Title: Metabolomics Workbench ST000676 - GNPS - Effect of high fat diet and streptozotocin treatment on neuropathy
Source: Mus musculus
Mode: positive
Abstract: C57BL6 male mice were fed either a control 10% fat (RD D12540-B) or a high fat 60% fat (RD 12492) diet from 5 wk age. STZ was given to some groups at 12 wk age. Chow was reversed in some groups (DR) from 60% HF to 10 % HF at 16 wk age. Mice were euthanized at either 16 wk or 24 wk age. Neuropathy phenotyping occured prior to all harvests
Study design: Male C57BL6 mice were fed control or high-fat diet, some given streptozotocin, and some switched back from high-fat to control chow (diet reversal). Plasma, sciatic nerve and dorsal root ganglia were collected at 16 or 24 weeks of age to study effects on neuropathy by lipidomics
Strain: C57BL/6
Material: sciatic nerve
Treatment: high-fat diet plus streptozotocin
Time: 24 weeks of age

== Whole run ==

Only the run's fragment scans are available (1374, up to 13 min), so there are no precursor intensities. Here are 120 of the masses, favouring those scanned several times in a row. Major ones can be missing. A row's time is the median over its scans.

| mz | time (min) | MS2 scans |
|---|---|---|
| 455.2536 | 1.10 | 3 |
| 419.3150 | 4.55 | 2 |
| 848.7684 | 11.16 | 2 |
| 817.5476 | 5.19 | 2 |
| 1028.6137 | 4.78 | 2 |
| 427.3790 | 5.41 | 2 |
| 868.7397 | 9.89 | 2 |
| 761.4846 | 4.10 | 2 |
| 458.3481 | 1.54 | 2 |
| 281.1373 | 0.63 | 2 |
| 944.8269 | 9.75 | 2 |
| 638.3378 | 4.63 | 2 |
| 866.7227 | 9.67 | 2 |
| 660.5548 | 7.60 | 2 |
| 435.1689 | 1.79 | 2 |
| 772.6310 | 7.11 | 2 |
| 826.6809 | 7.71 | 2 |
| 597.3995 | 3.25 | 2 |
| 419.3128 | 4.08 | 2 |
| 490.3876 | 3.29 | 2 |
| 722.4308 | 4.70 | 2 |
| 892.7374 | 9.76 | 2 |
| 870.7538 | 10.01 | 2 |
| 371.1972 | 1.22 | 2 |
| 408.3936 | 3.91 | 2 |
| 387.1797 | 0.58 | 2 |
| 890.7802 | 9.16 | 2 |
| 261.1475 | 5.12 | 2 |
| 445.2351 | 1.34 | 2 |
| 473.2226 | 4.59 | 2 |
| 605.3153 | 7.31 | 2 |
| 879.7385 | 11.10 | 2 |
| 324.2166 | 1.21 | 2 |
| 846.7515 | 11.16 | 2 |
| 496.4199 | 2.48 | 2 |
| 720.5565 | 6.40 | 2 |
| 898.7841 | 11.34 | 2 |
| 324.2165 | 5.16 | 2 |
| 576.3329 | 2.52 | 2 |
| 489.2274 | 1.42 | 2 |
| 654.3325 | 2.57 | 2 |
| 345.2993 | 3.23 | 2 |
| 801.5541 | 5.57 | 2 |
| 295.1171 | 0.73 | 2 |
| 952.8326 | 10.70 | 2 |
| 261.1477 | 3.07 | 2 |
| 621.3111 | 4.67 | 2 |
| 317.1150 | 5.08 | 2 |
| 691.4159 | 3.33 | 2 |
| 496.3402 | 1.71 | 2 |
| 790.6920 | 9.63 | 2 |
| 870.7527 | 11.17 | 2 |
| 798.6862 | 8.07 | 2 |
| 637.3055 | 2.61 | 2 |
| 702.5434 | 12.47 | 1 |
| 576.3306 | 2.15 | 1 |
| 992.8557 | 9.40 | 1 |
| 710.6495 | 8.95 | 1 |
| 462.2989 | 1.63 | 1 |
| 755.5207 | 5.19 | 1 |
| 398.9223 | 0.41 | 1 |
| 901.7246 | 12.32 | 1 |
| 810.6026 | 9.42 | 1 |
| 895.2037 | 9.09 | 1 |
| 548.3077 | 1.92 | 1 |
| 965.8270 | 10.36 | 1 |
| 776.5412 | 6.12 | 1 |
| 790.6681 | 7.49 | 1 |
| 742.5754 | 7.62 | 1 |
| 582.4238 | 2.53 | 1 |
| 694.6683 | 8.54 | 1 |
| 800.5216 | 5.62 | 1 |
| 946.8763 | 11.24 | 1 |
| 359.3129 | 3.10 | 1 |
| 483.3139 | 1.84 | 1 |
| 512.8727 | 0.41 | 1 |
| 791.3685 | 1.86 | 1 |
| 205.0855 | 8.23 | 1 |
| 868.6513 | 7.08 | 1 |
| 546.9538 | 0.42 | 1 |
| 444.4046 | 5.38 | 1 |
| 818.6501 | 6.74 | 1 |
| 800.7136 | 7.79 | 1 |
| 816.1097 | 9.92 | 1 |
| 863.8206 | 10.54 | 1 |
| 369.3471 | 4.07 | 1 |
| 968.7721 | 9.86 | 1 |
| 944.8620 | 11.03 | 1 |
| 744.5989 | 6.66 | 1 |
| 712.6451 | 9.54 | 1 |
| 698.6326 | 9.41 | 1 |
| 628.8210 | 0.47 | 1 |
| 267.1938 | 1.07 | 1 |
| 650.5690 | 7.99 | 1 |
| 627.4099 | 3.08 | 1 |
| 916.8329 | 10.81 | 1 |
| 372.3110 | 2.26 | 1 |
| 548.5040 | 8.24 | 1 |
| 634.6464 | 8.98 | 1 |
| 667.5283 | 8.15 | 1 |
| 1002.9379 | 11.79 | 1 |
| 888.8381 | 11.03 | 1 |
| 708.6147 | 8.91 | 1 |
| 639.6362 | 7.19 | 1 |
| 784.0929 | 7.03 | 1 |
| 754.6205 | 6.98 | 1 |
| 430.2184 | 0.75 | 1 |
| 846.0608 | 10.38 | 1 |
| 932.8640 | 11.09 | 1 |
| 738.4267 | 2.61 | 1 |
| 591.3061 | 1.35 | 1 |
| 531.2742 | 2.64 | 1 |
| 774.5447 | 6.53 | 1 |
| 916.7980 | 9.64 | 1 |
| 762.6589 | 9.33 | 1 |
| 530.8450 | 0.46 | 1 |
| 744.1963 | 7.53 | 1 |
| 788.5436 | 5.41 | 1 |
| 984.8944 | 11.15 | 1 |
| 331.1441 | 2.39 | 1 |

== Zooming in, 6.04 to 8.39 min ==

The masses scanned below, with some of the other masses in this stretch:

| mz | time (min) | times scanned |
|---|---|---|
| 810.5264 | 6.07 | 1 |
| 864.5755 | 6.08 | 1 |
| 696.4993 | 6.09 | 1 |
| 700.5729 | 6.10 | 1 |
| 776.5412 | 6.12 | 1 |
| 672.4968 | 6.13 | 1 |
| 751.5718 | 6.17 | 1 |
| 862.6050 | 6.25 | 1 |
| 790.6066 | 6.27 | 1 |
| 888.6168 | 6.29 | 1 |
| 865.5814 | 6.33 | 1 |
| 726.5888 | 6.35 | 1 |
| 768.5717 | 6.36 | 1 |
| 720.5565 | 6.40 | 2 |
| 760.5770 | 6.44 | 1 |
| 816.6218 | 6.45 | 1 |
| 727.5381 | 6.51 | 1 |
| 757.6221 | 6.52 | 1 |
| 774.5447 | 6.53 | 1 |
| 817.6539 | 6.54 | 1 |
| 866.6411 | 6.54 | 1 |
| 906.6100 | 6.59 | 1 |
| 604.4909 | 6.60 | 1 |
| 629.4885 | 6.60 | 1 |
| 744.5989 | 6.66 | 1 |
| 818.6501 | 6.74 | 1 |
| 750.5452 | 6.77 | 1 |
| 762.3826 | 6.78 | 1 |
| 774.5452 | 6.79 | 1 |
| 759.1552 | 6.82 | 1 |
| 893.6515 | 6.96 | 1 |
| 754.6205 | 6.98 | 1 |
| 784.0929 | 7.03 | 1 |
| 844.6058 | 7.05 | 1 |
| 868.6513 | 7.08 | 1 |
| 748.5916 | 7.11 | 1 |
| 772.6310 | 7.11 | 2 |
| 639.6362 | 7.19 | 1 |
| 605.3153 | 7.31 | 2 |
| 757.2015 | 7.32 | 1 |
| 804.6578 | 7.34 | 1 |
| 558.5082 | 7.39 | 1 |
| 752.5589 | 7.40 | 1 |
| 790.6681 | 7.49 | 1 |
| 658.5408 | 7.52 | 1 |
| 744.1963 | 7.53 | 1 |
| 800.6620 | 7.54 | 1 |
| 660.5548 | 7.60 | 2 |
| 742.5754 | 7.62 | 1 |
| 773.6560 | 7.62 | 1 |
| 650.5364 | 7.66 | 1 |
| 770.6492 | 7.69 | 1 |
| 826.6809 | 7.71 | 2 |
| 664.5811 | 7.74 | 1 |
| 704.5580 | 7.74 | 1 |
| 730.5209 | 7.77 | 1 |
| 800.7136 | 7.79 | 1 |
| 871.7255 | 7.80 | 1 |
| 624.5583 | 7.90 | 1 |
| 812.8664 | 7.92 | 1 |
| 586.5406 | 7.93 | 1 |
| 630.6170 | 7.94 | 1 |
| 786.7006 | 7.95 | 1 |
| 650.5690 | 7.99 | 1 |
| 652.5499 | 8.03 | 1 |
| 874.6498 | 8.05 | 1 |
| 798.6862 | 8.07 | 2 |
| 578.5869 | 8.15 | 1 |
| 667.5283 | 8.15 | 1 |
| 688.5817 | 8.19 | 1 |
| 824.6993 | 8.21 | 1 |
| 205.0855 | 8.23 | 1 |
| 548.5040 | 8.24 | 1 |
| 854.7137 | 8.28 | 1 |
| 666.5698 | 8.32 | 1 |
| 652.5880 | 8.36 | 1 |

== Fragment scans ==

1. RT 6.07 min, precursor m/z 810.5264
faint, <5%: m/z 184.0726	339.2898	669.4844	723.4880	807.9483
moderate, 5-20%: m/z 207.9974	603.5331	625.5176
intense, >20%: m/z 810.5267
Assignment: Assigned ions: 669.4844 C38H70O7P+, 603.5331 C39H71O4+, 339.2898 C21H39O3+. Lipid: PS 38:5 (C44H76NO10P, [M+H]+).

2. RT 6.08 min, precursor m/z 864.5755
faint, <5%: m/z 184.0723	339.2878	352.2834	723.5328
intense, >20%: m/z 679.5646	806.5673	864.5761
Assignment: PS 42:6, C48H82NO10P, [M+H]+; phosphatidylserine by its class-specific fragments.

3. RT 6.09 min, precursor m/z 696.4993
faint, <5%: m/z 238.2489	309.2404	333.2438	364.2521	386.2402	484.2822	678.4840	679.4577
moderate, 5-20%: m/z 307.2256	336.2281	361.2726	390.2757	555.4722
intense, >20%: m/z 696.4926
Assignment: Fragments: 555.4722 C37H63O3+, 361.2726 C23H37O3+, 307.2256 C19H31O3+. Composition C39H71NO7P+; not identified further. Estimated probability 0.95.

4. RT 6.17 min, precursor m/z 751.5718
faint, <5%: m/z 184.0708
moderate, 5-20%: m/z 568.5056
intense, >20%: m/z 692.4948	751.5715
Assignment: Lipid SM 36:2;O2 (C41H81N2O6P, [M+Na]+); chains and positions are not fixed. Estimated probability 0.97.

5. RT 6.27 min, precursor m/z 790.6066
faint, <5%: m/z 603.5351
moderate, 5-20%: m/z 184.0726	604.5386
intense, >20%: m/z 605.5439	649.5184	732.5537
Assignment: Ion formula probably C42H85N3O8P+. Another ion of the same compound would help confirm this. Estimated probability 0.57.

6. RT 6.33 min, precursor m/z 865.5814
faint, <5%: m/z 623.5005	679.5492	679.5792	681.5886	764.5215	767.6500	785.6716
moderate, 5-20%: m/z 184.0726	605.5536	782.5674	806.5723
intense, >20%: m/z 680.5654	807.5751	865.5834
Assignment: Probably PS 42:6, C48H82NO10P, as [M+H]+. What was isolated is the M+1 isotope of that ion. Estimated probability 0.73.

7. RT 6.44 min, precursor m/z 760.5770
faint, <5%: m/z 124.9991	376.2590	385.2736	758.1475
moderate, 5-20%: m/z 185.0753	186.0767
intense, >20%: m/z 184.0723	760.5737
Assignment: Probably PC 34:2, C42H80NO8P, as [M+H]+. What was isolated is the M+2 isotope of that ion. Estimated probability 0.86.

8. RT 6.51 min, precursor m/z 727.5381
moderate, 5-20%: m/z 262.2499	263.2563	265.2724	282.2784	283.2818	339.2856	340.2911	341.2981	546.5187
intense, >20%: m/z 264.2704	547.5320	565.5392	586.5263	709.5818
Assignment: Ion formula probably C40H76N2O7P+. Another ion of the same compound would help confirm this.

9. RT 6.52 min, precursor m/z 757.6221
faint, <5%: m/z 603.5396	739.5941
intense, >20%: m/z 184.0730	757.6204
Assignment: Ion C43H86N2O6P+, likely [M+H]+ of C43H85N2O6P; structure open. Estimated probability 0.90.

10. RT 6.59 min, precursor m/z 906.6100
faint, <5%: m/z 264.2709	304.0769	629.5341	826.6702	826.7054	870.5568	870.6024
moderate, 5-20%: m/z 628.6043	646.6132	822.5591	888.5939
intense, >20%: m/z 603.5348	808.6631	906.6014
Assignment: Neutral losses: H2O to 888.5939. Ion formula probably C47H89NO13P+. This scan alone may not settle the call. Estimated probability 0.70.

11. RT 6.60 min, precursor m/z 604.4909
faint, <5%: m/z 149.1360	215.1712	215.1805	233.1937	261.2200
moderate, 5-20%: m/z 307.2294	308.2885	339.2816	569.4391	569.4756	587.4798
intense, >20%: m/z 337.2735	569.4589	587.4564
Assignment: Formula: undetermined. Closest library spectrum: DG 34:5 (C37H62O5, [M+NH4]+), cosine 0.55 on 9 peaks; too weak to name it.

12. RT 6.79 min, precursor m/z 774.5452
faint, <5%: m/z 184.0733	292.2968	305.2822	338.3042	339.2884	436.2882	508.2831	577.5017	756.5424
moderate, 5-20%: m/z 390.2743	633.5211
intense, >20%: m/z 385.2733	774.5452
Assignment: Assigned product ions: 508.2831 C27H43NO6P+, 390.2743 C20H41NO4P+, 385.2733 C25H37O3+, 339.2884 C21H39O3+. Ion C45H77NO7P+, likely [M+H]+ of C45H76NO7P; structure open. Estimated probability 0.99.

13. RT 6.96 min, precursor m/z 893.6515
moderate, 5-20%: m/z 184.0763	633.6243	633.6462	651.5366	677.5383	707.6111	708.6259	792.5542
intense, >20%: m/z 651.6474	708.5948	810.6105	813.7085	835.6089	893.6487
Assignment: Ion formula probably C48H94NO11S+. What was isolated is the M+1 isotope of that ion. Estimated probability 0.74.

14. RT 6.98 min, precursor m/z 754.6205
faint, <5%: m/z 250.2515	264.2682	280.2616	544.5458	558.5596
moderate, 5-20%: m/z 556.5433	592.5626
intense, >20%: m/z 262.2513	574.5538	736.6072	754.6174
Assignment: Peaks explained: 736.6072 C44H82NO7+, 574.5538 C38H72NO2+. Composition C44H84NO8+; not identified further. Estimated probability 1.00.

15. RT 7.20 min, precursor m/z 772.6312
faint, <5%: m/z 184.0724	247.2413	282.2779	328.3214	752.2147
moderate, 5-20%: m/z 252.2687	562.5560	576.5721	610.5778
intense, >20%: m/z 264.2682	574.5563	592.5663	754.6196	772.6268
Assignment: Assigned ions: 754.6196 C44H84NO8+, 592.5663 C38H74NO3+, 574.5563 C38H72NO2+. Lipid HexCer 38:1;O3 (C44H85NO9, [M+H]+); chains and positions are not fixed. Estimated probability 0.98.

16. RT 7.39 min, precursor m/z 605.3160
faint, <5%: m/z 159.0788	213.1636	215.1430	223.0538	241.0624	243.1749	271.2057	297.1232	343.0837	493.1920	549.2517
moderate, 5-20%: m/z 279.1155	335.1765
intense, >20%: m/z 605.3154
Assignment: Assigned product ions: 335.1765 C19H28O3P+, 271.2057 C19H27O+, 243.1749 C17H23O+, 215.1430 C15H19O+, 213.1636 C16H21+, 159.0788 C11H11O+. Bis (2,4-di-tert-butylphenyl) pentaerythritol diphosphite, C33H50O6P2, [M+H]+, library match (level 2). SMILES O1CC2(COP1Oc1ccc(C(C)(C)C)cc1C(C)(C)C)COP(Oc1ccc(C(C)(C)C)cc1C(C)(C)C)OC2

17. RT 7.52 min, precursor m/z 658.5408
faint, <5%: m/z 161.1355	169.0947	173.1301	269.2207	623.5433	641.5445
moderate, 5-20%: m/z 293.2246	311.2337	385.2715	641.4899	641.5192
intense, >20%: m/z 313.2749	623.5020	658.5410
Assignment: Fragment formulas: 623.5020 C41H67O4+, 385.2715 C25H37O3+, 311.2337 C22H31O+, 293.2246 C22H29+. Composition C41H72NO5+; not identified further. Estimated probability 1.00.

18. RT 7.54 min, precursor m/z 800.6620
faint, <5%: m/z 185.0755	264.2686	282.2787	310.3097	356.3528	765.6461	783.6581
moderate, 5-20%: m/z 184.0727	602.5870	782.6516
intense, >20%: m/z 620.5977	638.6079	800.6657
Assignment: Neutral losses: C6H10O5 to 638.6079, C6H12O6 to 620.5977. Formula: undetermined. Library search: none. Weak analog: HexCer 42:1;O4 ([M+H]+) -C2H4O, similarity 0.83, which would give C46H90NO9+.

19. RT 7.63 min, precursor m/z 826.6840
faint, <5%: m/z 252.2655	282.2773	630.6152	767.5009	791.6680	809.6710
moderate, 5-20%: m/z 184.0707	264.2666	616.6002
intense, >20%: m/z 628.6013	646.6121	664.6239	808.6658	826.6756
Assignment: Peaks explained: 808.6658 C48H90NO8+, 664.6239 C42H82NO4+, 646.6121 C42H80NO3+, 628.6013 C42H78NO2+, 616.6002 C41H78NO2+, 264.2666 C18H34N+. Ion C48H92NO9+, likely [M+H]+ of C48H91NO9; structure open. Estimated probability 0.98.

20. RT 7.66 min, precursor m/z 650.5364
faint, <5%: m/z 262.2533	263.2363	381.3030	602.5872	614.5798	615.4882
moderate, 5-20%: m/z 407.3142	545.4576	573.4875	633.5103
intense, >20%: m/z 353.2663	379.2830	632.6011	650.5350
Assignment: Neutral losses: NH3 to 633.5103. Fragments: 573.4875 C37H65O4+, 379.2830 C23H39O4+, 353.2663 C21H37O4+. Ion formula probably C39H72NO6+.

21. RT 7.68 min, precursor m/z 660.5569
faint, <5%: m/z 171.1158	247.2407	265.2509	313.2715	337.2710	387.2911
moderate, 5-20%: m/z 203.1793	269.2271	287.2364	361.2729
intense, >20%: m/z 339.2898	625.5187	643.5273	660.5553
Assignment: Fragments: 643.5273 C41H71O5+, 625.5187 C41H69O4+, 361.2729 C23H37O3+, 339.2898 C21H39O3+, 287.2364 C20H31O+, 269.2271 C20H29+. diacylglycerol; DG 18:1_20:4; C41H70O5; [M+NH4]+.

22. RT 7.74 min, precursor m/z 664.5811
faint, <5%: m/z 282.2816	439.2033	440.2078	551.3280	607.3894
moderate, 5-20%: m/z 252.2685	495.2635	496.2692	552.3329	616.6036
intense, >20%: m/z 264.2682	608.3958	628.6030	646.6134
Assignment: Ion formula probably C41H76NO5+. What was isolated is the M+2 isotope of that ion.

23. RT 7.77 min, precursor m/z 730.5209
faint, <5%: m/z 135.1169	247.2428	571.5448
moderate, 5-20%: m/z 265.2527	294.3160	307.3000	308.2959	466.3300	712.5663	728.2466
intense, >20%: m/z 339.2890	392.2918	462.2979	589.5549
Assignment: Tentative formulas, best first: C43H72NO8+ 0.11. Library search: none.

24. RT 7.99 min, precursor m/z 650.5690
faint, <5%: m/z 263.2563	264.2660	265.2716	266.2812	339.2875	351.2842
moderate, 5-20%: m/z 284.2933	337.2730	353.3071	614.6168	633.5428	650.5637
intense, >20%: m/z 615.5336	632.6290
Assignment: Peaks explained: 633.5428 C40H73O5+, 615.5336 C40H71O4+, 337.2730 C21H37O3+, 284.2933 C18H38NO+, 264.2660 C18H34N+. Composition C40H76NO5+; not identified further.

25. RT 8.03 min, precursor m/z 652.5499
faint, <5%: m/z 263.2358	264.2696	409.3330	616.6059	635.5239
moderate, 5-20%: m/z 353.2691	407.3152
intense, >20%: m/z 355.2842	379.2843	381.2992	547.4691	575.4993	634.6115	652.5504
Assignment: Fragment formulas: 381.2992 C23H41O4+, 379.2843 C23H39O4+, 355.2842 C21H39O4+. Ion formula probably C39H74NO6+.

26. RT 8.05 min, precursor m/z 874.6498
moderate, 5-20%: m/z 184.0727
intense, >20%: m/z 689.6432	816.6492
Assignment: Peaks explained: 689.6432 C45H85O4+, 184.0727 C5H15NO4P+. Composition C48H93NO10P+; not identified further.

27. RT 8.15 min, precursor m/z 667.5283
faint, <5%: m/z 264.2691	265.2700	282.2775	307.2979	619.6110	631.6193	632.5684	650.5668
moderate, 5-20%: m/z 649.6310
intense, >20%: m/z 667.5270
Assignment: Composition C41H72NaO5+; not identified further. Another ion of the same compound would help confirm this.

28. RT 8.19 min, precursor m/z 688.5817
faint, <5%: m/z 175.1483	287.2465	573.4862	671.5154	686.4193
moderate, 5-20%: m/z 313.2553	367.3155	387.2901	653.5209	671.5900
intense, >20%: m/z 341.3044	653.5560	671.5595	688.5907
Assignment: Ion C43H78NO5+, likely [M+NH4]+ of C43H74O5; structure open. This scan alone may not settle the call. Estimated probability 0.74.

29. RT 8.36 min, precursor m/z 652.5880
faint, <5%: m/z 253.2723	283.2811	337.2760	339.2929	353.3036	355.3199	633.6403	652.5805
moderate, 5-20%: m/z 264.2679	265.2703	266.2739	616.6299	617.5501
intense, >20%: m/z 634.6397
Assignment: Neutral losses: H2O + NH3 to 617.5501. Composition C40H78NO5+; not identified further. This scan alone may not settle the call. Some main peaks are unassigned, so the spectrum may be mixed.

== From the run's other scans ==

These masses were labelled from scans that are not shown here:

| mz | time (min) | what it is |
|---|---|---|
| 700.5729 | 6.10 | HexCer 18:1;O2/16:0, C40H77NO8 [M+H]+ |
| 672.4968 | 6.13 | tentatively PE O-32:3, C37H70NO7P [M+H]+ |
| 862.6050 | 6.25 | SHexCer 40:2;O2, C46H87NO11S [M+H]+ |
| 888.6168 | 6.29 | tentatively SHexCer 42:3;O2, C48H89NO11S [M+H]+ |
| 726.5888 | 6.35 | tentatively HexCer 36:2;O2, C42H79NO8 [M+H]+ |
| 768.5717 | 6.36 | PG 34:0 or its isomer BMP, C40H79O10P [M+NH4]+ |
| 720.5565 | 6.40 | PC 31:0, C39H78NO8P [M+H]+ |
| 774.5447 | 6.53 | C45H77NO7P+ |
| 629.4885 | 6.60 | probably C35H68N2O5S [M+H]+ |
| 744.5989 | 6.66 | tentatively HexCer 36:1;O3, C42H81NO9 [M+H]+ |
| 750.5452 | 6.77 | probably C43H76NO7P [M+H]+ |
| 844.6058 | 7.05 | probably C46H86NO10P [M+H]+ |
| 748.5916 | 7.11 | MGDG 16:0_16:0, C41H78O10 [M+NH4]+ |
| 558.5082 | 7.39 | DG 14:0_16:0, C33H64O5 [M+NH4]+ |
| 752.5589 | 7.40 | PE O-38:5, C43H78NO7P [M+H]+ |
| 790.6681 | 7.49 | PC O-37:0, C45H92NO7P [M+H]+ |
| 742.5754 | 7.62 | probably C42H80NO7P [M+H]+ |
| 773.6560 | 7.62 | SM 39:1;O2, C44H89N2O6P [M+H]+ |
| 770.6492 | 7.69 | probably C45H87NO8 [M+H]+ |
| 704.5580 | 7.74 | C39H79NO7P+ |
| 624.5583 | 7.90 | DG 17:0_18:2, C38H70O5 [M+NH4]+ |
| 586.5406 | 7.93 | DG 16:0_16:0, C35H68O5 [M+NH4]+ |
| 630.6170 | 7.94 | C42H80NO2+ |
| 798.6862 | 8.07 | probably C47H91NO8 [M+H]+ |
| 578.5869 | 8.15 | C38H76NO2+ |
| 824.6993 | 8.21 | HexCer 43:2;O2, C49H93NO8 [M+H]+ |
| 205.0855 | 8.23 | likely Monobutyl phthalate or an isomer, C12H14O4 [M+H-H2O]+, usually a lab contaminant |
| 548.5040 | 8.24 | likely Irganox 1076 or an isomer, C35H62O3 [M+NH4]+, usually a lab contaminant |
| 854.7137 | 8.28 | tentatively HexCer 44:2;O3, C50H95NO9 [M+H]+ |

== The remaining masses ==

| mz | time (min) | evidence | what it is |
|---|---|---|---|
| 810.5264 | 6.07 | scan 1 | PS 38:5, C44H76NO10P [M+H]+ |
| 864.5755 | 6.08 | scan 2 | PS 42:6, C48H82NO10P [M+H]+ |
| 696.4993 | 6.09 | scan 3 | C39H71NO7P+ |
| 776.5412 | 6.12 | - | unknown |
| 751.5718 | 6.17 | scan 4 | SM 36:2;O2, C41H81N2O6P [M+Na]+ |
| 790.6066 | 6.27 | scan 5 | tentatively C42H85N3O8P+ |
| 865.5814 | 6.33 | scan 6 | perhaps an isotope peak of C48H83NO10P+ |
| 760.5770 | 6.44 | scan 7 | perhaps an isotope peak of C42H81NO8P+ |
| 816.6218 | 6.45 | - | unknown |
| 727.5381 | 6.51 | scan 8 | tentatively C40H76N2O7P+ |
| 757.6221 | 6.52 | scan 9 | probably C43H85N2O6P [M+H]+ |
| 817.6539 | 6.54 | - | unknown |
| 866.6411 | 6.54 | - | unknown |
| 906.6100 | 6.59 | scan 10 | tentatively C47H89NO13P+ |
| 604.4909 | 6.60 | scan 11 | unknown |
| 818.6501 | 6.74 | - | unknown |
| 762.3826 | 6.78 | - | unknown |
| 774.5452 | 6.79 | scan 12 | probably C45H76NO7P [M+H]+ |
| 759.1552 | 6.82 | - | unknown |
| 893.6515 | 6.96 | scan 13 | perhaps an isotope peak of C48H94NO11S+ |
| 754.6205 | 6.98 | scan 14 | C44H84NO8+ |
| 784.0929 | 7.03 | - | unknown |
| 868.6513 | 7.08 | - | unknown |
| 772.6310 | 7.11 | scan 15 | HexCer 38:1;O3, C44H85NO9 [M+H]+ |
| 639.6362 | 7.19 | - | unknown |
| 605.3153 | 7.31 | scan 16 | putatively Bis (2,4-di-tert-butylphenyl) pentaerythritol diphosphite, C33H50O6P2 [M+H]+, usually a lab contaminant |
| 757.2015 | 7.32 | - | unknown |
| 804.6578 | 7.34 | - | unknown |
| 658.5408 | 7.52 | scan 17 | C41H72NO5+ |
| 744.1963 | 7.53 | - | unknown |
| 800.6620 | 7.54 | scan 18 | unknown |
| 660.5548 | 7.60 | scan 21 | DG 18:1_20:4, C41H70O5 [M+NH4]+ |
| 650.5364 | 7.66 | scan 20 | tentatively C39H72NO6+ |
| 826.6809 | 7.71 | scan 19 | probably C48H91NO9 [M+H]+ |
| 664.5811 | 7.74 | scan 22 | perhaps an isotope peak of C41H76NO5+ |
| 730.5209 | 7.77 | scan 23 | unknown |
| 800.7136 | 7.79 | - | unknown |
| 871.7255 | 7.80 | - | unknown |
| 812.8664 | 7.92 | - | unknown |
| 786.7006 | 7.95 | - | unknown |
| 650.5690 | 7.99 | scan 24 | probably C40H76NO5+ |
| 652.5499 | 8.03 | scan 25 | tentatively C39H74NO6+ |
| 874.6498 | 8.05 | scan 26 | probably C48H93NO10P+ |
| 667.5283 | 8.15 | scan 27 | probably C41H72NaO5+ |
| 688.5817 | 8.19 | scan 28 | probably C43H74O5 [M+NH4]+ |
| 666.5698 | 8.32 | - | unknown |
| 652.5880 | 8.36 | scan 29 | probably C40H78NO5+ (the spectrum may be mixed) |